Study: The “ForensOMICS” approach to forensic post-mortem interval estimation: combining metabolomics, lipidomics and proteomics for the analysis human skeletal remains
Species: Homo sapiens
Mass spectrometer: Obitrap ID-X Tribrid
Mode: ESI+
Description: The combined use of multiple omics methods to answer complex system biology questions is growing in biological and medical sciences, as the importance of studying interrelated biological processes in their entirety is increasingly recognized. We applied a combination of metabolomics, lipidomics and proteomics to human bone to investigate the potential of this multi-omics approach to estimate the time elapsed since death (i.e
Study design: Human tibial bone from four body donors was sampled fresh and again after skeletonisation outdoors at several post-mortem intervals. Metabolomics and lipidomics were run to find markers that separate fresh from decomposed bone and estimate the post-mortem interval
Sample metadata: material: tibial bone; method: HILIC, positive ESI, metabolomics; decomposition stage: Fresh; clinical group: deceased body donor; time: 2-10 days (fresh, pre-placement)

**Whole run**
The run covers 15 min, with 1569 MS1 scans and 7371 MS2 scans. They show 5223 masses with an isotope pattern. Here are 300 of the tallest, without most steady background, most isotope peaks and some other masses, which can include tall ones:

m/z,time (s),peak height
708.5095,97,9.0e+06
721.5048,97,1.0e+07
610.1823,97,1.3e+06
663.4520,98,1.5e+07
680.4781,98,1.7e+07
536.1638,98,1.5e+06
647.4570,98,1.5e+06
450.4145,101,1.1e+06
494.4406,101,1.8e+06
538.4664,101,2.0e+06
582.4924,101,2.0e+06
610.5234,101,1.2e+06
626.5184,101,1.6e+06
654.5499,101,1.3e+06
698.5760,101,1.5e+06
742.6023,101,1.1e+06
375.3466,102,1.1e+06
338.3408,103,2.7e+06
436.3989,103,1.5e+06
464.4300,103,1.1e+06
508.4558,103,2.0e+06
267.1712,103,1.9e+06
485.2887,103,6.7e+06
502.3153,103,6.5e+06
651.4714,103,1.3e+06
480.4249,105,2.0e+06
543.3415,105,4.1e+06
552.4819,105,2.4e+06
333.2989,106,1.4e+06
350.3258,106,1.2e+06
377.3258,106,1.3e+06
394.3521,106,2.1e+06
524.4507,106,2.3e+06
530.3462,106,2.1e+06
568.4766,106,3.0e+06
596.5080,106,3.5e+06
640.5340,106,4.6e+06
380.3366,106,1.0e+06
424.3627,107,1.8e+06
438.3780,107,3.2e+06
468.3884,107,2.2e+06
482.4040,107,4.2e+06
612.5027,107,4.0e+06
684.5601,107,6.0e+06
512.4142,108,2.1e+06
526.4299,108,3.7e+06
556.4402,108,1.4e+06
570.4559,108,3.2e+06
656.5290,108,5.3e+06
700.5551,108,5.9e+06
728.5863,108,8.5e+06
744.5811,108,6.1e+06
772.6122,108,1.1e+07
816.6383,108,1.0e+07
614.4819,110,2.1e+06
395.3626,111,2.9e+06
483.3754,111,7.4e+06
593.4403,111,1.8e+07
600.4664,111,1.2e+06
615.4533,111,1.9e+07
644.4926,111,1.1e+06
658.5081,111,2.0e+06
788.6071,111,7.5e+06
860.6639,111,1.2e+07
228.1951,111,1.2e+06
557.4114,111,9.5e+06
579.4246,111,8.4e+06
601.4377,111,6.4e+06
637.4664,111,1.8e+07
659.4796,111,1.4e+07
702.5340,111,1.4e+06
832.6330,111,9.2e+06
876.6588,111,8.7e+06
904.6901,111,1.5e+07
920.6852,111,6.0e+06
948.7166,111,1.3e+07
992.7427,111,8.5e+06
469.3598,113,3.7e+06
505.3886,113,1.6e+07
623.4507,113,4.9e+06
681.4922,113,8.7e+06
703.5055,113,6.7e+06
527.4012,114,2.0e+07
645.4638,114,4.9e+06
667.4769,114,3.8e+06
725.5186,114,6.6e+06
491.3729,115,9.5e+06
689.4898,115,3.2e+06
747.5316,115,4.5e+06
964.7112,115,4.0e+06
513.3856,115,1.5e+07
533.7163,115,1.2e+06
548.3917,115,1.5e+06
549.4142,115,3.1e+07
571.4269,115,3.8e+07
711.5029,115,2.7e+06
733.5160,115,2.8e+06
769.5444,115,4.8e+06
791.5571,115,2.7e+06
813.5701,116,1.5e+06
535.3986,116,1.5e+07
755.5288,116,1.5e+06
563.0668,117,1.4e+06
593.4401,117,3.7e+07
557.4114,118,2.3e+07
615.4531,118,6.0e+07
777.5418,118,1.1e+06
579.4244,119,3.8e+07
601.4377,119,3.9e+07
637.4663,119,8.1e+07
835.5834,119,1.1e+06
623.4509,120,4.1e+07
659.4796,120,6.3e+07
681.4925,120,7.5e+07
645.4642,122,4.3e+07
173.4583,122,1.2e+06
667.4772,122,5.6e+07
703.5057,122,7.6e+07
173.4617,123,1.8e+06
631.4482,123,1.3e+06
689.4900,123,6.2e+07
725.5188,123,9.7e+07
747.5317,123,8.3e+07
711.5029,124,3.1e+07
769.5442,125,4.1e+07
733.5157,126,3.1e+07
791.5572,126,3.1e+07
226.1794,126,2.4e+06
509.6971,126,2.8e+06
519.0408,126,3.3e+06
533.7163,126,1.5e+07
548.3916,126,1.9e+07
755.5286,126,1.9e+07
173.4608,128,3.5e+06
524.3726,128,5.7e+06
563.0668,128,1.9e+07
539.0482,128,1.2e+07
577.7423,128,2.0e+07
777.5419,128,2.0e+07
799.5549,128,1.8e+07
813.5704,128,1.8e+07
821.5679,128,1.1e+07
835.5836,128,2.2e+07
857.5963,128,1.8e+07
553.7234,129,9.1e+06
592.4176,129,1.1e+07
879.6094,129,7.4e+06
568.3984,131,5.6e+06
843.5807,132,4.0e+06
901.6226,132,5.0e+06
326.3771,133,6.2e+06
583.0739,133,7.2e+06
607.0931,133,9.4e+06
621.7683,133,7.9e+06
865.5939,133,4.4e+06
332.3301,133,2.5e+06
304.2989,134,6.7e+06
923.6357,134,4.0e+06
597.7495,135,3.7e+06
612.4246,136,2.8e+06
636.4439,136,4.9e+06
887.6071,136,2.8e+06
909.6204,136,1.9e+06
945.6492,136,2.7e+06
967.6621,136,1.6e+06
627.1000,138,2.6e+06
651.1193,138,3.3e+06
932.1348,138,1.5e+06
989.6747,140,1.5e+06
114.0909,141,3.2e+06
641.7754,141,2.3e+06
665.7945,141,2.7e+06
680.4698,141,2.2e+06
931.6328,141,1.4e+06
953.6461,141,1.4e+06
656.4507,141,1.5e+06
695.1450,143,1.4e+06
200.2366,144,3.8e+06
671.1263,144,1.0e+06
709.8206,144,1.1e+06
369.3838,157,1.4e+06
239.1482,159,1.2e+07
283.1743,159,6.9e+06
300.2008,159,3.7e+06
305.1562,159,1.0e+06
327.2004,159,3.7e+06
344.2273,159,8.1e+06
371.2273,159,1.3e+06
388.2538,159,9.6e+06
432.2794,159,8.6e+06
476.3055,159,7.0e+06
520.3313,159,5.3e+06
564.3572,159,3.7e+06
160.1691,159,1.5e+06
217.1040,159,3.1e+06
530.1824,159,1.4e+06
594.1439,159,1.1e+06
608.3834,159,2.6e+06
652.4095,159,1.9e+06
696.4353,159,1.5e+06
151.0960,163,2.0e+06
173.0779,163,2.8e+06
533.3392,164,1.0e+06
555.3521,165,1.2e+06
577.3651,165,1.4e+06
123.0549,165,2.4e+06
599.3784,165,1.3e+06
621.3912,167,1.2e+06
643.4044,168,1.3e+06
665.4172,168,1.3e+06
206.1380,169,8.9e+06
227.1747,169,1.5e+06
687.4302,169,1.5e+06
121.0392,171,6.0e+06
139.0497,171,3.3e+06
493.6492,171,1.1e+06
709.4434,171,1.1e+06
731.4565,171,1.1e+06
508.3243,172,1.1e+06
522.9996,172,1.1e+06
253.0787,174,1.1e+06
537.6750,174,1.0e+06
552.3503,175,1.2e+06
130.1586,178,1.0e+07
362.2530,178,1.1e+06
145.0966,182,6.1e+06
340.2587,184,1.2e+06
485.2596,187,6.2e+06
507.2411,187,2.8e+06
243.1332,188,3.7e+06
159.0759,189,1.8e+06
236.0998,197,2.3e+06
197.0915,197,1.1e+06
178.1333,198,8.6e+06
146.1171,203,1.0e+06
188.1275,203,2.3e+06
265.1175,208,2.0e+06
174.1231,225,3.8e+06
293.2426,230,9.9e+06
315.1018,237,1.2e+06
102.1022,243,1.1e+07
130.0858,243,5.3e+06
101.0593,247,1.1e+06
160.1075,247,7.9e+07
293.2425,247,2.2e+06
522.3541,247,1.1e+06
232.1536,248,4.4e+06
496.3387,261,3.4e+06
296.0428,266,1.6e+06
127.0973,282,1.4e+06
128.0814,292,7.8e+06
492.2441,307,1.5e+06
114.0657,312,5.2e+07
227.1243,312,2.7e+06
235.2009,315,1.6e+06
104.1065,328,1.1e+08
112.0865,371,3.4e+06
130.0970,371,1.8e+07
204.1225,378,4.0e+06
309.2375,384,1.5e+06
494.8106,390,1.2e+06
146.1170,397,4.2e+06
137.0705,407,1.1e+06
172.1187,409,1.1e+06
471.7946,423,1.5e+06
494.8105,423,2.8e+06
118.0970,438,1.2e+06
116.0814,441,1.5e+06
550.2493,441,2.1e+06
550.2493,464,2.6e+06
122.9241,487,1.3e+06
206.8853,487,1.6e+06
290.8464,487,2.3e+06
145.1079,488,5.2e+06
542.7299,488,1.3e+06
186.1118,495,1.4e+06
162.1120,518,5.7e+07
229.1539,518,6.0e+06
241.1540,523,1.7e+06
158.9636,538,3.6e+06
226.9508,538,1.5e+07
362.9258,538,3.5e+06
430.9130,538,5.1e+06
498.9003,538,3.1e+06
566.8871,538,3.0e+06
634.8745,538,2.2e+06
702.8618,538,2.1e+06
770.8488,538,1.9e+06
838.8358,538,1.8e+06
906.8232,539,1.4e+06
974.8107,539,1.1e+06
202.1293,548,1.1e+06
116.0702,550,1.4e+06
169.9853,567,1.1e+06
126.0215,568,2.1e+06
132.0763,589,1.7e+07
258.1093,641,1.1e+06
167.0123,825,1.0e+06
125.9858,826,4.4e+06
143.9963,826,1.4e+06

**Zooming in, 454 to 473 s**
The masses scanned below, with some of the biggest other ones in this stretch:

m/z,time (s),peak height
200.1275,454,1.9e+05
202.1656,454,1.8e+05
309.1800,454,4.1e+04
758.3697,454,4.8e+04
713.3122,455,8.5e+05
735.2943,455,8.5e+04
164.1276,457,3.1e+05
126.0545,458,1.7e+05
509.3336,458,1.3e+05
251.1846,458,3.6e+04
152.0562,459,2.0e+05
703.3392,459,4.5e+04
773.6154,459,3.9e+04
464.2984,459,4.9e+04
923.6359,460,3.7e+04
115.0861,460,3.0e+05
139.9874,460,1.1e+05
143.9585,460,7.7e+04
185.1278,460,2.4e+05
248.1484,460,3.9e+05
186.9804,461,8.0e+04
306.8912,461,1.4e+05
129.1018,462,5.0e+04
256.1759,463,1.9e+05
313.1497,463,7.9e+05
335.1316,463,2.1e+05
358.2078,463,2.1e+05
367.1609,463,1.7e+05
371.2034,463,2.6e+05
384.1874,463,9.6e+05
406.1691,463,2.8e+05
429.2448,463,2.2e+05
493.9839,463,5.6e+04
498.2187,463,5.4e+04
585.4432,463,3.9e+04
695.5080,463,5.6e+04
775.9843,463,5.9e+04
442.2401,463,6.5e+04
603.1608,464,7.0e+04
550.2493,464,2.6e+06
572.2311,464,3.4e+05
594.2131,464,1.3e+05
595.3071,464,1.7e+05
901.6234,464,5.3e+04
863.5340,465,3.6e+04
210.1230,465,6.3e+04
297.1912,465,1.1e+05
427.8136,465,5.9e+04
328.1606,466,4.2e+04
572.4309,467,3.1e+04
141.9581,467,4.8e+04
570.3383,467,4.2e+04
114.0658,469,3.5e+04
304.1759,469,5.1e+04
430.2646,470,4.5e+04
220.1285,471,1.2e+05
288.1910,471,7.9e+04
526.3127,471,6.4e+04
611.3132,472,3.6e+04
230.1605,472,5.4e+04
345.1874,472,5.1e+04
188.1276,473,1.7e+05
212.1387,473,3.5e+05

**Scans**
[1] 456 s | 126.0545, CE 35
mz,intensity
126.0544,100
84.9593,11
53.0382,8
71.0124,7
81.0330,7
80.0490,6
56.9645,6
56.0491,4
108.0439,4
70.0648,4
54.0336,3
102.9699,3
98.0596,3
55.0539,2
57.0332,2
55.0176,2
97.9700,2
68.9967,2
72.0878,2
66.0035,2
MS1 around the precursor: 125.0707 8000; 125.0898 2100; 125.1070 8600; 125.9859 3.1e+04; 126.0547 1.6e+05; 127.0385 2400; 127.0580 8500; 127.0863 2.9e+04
Neutral losses: H2O to 108.0439, CO to 98.0596, CH3NO to 81.0330, CH2O2 to 80.0490. C6H8NO2+; most likely C6H7NO2 as [M+H]+. No structure assigned. Estimated probability 0.79.
Structure candidates for C6H7NO2 [M+H]+, most likely first: 7-methyl-4H-1,4-oxazepin-5-one, CC1=CC(=O)NC=CO1 (9%) | 2-methyl-4H-1,4-oxazepin-5-one, CC1=CNC(=O)C=CO1 (6%) | Cc1occc(=O)c1N (in silico) (4%) | 2-methyl-1,4-oxazepin-6-ol, CC1=CN=CC(O)=CO1 (3%) | Cc1c(N)occc1=O (in silico) (3%) | something else (75%)

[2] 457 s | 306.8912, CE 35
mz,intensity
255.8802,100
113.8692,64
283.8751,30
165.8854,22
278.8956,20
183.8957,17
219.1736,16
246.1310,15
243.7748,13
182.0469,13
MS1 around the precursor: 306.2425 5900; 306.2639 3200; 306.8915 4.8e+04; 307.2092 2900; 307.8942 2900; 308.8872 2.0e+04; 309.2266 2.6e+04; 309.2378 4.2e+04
Likely inorganic or metal-containing ion. Estimated probability 0.80.

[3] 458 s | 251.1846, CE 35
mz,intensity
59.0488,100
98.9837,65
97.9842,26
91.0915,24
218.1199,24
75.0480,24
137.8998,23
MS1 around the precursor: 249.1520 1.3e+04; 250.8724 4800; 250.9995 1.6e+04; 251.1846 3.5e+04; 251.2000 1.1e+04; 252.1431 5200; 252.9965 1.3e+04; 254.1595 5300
Ion formula probably C12H27O5+. This scan alone may not settle the call. Some main peaks are unassigned, so the spectrum may be mixed.

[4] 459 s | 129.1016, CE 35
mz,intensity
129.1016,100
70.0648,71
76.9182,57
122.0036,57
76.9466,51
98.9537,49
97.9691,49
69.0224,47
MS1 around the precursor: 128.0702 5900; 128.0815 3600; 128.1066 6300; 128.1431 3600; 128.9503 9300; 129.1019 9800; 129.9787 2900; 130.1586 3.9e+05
The ion is C6H13N2O+. This scan alone may not settle the call. Some main peaks are unassigned, so the spectrum may be mixed.

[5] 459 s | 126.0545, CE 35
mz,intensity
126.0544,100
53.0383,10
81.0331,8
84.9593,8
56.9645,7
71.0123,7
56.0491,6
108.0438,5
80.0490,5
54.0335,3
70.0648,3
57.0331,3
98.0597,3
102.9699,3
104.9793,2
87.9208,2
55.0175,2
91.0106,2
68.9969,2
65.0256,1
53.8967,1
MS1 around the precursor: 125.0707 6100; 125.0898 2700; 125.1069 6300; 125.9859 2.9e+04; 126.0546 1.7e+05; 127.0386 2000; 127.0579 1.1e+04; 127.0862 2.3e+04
Neutral losses: H2O to 108.0438, CO to 98.0597, CH3NO to 81.0331, CH2O2 to 80.0490. C6H8NO2+; most likely C6H7NO2 as [M+H]+. No structure assigned. Estimated probability 0.78.
Structure candidates for C6H7NO2 [M+H]+, most likely first: 7-methyl-4H-1,4-oxazepin-5-one, CC1=CC(=O)NC=CO1 (9%) | 2-methyl-4H-1,4-oxazepin-5-one, CC1=CNC(=O)C=CO1 (6%) | Cc1occc(=O)c1N (in silico) (4%) | 2-methyl-1,4-oxazepin-6-ol, CC1=CN=CC(O)=CO1 (3%) | Cc1c(N)occc1=O (in silico) (3%) | something else (75%)

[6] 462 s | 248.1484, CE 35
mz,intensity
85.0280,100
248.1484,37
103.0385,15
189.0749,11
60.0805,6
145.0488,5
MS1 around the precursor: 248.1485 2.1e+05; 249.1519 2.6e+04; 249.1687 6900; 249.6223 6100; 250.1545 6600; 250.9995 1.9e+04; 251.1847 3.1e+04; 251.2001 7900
Lipid CAR 4:0;O (C11H21NO5, [M+H]+), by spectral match.

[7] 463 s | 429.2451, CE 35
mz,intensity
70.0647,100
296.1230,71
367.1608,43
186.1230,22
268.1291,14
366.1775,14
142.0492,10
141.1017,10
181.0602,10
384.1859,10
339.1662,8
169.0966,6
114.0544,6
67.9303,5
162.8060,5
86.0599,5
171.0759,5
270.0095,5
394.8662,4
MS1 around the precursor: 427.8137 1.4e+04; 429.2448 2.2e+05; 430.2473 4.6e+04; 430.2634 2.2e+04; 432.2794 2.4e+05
No formula scored well. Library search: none.

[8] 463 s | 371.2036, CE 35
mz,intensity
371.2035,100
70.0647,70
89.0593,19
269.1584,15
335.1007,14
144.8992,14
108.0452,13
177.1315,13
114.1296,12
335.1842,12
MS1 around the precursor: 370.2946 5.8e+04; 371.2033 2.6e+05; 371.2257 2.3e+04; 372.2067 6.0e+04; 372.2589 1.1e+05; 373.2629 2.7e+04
No formula scored well. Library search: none.

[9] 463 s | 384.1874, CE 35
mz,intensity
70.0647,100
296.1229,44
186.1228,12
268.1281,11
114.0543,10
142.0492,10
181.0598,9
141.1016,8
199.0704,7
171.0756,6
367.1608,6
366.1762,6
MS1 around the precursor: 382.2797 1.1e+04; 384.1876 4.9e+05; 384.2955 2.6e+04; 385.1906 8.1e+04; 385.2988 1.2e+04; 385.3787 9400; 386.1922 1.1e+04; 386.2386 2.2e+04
C16H26N5O6+; most likely C16H25N5O6 as [M+H]+. No structure assigned. Estimated probability 0.82.
Structure candidates for C16H25N5O6 [M+H]+, most likely first: CC(NC(=O)C1CCCN1C(=O)CNC(=O)C1CC(O)CN1C=O)C(N)=O (in silico) (19%) | something else (81%)

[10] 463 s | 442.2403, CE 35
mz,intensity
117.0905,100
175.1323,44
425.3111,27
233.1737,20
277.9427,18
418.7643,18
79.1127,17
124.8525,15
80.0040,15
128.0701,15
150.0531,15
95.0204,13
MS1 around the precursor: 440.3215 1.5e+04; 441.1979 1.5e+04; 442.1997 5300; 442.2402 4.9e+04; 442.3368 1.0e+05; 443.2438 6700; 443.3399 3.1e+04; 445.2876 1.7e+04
No formula scored well. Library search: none. The spectrum may be mixed.

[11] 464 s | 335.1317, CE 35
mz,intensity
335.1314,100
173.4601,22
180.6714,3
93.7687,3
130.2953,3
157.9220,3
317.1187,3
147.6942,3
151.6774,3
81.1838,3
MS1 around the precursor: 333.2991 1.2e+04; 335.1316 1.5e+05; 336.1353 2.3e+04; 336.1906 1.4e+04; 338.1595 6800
The ion is C13H20N4NaO5+. This scan alone may not settle the call.

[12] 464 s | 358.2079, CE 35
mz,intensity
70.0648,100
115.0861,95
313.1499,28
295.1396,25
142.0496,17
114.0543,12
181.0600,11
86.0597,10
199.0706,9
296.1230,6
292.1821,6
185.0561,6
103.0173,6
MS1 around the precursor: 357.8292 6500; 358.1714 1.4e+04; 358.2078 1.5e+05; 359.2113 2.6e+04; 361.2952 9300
Neutral losses: C2H7N to 313.1499. Ion formula probably C15H28N5O5+. This scan alone may not settle the call. Estimated probability 0.70.

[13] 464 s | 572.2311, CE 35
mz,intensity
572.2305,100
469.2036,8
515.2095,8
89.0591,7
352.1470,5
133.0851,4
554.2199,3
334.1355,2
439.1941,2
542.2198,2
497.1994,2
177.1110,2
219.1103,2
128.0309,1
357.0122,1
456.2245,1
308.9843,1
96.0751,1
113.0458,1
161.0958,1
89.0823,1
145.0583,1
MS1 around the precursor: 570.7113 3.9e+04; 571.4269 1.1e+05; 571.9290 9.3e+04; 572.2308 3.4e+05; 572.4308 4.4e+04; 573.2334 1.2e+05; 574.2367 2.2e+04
Neutral losses: H2O to 554.2199, CH2O to 542.2198, C2H5NO2 to 497.1994. C25H35N5NaO9+; most likely C25H35N5O9 as [M+Na]+. No structure assigned. Estimated probability 0.87. Likely class: Polypeptides.

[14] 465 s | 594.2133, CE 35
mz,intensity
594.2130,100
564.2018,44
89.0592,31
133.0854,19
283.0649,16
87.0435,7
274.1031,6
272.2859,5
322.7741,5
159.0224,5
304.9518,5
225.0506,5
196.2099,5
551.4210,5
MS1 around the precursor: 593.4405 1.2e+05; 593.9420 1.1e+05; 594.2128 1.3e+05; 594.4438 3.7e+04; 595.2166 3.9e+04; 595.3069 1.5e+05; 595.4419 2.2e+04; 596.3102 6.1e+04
Comes out with scan 13, and together they fit one molecule, C25H35N5O9, as [M+Na]+ there and [M+2Na-H]+ here. Without that clue: Neutral losses: CH2O to 564.2018. Ranked ion formulas (unconfirmed): C26H37NNaO13+, score 0.78. The first would be C26H37NO13 as [M+Na]+. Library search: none. The spectrum may be mixed.

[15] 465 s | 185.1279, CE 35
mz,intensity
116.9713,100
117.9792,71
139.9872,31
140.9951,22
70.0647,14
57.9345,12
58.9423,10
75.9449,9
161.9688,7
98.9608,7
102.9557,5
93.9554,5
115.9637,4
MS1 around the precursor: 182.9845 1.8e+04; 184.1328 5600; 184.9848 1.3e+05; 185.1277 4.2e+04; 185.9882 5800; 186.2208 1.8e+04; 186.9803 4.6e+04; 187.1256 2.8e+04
C9H17N2O2+; most likely C9H16N2O2 as [M+H]+. No structure assigned. Some main peaks are unassigned, so the spectrum may be mixed. The spectrum may be mixed.

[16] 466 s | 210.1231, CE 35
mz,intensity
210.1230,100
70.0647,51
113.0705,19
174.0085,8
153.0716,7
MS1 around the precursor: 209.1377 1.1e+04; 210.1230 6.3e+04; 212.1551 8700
C10H16N3O2+; most likely C10H15N3O2 as [M+H]+. No structure assigned. Estimated probability 0.79. Likely class: Carboxylic acids and derivatives.

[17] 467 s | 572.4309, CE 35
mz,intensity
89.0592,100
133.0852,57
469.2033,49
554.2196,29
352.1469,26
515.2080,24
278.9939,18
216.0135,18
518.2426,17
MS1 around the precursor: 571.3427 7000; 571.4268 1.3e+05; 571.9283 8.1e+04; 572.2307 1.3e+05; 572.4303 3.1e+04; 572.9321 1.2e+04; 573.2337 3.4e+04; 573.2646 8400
No formula scored well. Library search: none. The spectrum may be mixed.

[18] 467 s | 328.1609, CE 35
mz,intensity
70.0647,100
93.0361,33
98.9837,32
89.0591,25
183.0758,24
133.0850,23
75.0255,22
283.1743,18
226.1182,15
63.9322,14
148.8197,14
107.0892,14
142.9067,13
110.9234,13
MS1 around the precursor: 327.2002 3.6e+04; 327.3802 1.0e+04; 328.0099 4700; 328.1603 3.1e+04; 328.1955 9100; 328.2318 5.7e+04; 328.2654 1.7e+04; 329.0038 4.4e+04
Ion formula probably C13H22N5O5+. Estimated probability 0.69. The spectrum may be mixed.

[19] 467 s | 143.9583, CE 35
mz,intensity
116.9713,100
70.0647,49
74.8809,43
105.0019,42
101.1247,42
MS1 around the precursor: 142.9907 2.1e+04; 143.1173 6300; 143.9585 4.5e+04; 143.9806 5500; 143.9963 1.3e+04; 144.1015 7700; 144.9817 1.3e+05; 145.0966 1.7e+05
Likely inorganic or metal-containing ion. This scan alone may not settle the call. Estimated probability 0.78.

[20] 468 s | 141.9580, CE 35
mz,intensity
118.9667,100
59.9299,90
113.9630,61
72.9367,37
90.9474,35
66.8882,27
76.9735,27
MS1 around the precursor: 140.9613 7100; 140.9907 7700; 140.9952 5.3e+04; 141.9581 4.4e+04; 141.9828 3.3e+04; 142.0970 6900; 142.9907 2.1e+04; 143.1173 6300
Likely inorganic or metal-containing ion. Estimated probability 0.80.

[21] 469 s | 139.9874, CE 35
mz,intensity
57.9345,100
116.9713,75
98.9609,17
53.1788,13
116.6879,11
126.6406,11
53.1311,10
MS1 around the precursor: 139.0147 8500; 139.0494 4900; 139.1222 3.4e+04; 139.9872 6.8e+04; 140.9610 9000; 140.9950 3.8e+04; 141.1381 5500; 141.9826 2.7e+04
Likely inorganic or metal-containing ion. Estimated probability 0.80.

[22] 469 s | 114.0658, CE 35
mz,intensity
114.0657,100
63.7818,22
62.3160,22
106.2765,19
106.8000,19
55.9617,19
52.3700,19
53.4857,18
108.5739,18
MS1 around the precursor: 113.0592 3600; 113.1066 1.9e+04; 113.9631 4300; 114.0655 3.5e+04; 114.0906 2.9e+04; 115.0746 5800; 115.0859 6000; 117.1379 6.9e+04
The ion is C4H8N3O+. This scan alone may not settle the call. The spectrum may be mixed.

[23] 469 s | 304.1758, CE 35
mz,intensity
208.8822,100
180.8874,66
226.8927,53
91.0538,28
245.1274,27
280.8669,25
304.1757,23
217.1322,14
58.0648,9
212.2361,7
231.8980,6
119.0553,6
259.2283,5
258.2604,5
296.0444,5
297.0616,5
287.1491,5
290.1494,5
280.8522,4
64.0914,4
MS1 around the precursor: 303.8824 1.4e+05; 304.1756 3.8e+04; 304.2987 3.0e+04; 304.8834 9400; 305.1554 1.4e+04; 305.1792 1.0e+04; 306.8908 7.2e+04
Ion formula probably C14H26NO6+. This spectrum alone may not be enough to confirm it. Some main peaks are unassigned, so the spectrum may be mixed. The spectrum may be mixed.

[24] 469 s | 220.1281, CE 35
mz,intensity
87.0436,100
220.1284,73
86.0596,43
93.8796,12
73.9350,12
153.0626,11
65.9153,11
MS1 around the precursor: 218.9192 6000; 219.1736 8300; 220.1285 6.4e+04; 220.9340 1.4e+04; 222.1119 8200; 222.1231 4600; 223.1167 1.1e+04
C8H18N3O4+; most likely C8H17N3O4 as [M+H]+. No structure assigned. This scan alone may not settle the call. Estimated probability 0.92.
Structure candidates for C8H17N3O4 [M+H]+, most likely first: NC(N)=NCCCC(=O)OCC(O)CO (in silico) (17%) | NC(N)=NCCCC(=O)OC(CO)CO (in silico) (4%) | something else (79%)

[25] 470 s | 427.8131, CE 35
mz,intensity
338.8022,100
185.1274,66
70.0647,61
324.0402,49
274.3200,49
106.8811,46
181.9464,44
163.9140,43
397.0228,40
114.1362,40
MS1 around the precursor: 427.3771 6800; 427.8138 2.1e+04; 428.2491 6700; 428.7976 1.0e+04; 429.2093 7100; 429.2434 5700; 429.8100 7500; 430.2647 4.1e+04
Likely inorganic or metal-containing ion. This scan alone may not settle the call. Estimated probability 0.78.

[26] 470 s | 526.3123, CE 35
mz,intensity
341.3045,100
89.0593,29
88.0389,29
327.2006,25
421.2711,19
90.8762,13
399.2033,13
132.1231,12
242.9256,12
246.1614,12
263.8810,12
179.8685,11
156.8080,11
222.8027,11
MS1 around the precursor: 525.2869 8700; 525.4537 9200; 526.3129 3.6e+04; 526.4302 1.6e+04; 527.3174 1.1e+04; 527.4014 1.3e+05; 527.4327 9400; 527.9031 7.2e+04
A weak lead: LPS 18:0, C24H48NO9P, [M+H]+. Estimated probability 0.62.

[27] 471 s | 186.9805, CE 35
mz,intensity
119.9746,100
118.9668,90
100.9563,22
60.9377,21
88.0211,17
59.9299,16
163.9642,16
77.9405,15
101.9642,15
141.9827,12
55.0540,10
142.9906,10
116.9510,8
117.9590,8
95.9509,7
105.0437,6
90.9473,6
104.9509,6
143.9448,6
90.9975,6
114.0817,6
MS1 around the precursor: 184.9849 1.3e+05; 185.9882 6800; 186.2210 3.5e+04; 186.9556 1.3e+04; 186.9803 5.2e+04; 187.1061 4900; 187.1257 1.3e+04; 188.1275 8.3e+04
Likely inorganic or metal-containing ion. Estimated probability 0.80.

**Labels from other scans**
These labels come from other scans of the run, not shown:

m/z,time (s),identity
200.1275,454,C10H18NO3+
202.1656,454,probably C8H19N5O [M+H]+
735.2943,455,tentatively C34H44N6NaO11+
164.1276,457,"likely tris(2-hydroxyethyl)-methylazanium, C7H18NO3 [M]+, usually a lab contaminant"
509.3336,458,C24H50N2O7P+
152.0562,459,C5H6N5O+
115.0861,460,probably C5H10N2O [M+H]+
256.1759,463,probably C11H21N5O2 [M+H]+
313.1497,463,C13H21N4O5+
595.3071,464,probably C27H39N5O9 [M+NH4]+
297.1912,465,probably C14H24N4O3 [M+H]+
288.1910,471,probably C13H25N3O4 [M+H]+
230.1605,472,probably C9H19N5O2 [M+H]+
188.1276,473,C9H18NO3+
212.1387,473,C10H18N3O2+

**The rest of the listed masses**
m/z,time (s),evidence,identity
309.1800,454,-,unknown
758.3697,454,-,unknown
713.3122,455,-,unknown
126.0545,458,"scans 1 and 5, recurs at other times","probably C6H7NO2 [M+H]+ (perhaps background, or a peak's tail)"
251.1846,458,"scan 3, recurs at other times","tentatively C12H27O5+ (the spectrum may be mixed) (perhaps background, or a peak's tail)"
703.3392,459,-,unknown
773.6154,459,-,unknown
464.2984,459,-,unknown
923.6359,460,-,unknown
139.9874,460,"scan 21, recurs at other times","probably an inorganic or metal-containing ion (perhaps background, or a peak's tail)"
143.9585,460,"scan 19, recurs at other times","probably an inorganic or metal-containing ion (perhaps background, or a peak's tail)"
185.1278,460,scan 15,probably C9H16N2O2 [M+H]+ (the spectrum may be mixed)
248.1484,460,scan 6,"putatively CAR 4:0;O, C11H21NO5 [M+H]+"
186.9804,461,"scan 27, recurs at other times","probably an inorganic or metal-containing ion (perhaps background, or a peak's tail)"
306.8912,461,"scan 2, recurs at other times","probably an inorganic or metal-containing ion (perhaps background, or a peak's tail)"
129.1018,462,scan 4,probably C6H13N2O+ (the spectrum may be mixed)
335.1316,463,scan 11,probably C13H20N4NaO5+
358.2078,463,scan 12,tentatively C15H28N5O5+
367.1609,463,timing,probably [M+H-NH3]+ of the molecule that gives 384.1874 (C16H25N5O6)
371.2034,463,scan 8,unknown
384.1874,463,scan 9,probably C16H25N5O6 [M+H]+
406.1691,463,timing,probably [M+Na]+ of the molecule that gives 384.1874 (C16H25N5O6)
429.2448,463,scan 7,unknown
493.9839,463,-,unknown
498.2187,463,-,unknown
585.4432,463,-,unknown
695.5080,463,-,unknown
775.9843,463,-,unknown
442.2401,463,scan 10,unknown
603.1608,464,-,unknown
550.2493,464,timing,probably [M+H]+ of the molecule that gives 572.2311 (C25H35N5O9)
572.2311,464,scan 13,probably C25H35N5O9 [M+Na]+
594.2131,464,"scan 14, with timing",probably [M+2Na-H]+ of the molecule that gives 572.2311 (C25H35N5O9)
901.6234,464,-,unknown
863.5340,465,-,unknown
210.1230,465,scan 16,probably C10H15N3O2 [M+H]+
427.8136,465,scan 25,probably an inorganic or metal-containing ion
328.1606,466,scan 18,tentatively C13H22N5O5+ (the spectrum may be mixed)
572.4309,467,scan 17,unknown
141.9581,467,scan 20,probably an inorganic or metal-containing ion
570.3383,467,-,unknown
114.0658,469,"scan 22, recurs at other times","probably C4H8N3O+ (the spectrum may be mixed) (perhaps background, or a peak's tail)"
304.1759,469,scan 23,tentatively C14H26NO6+ (the spectrum may be mixed)
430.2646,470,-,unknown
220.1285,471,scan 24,probably C8H17N3O4 [M+H]+
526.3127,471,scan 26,"tentatively LPS 18:0, C24H48NO9P [M+H]+"
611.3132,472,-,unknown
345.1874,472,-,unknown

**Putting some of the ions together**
- At 463 s, 3 masses probably come from one molecule, C16H25N5O6: 384.1874 [M+H]+, 406.1691 [M+Na]+ and 367.1609 [M+H-NH3]+.
- At 464 s, 3 masses probably come from one molecule, C25H35N5O9: 572.2311 [M+Na]+, 550.2493 [M+H]+ and 594.2131 [M+2Na-H]+.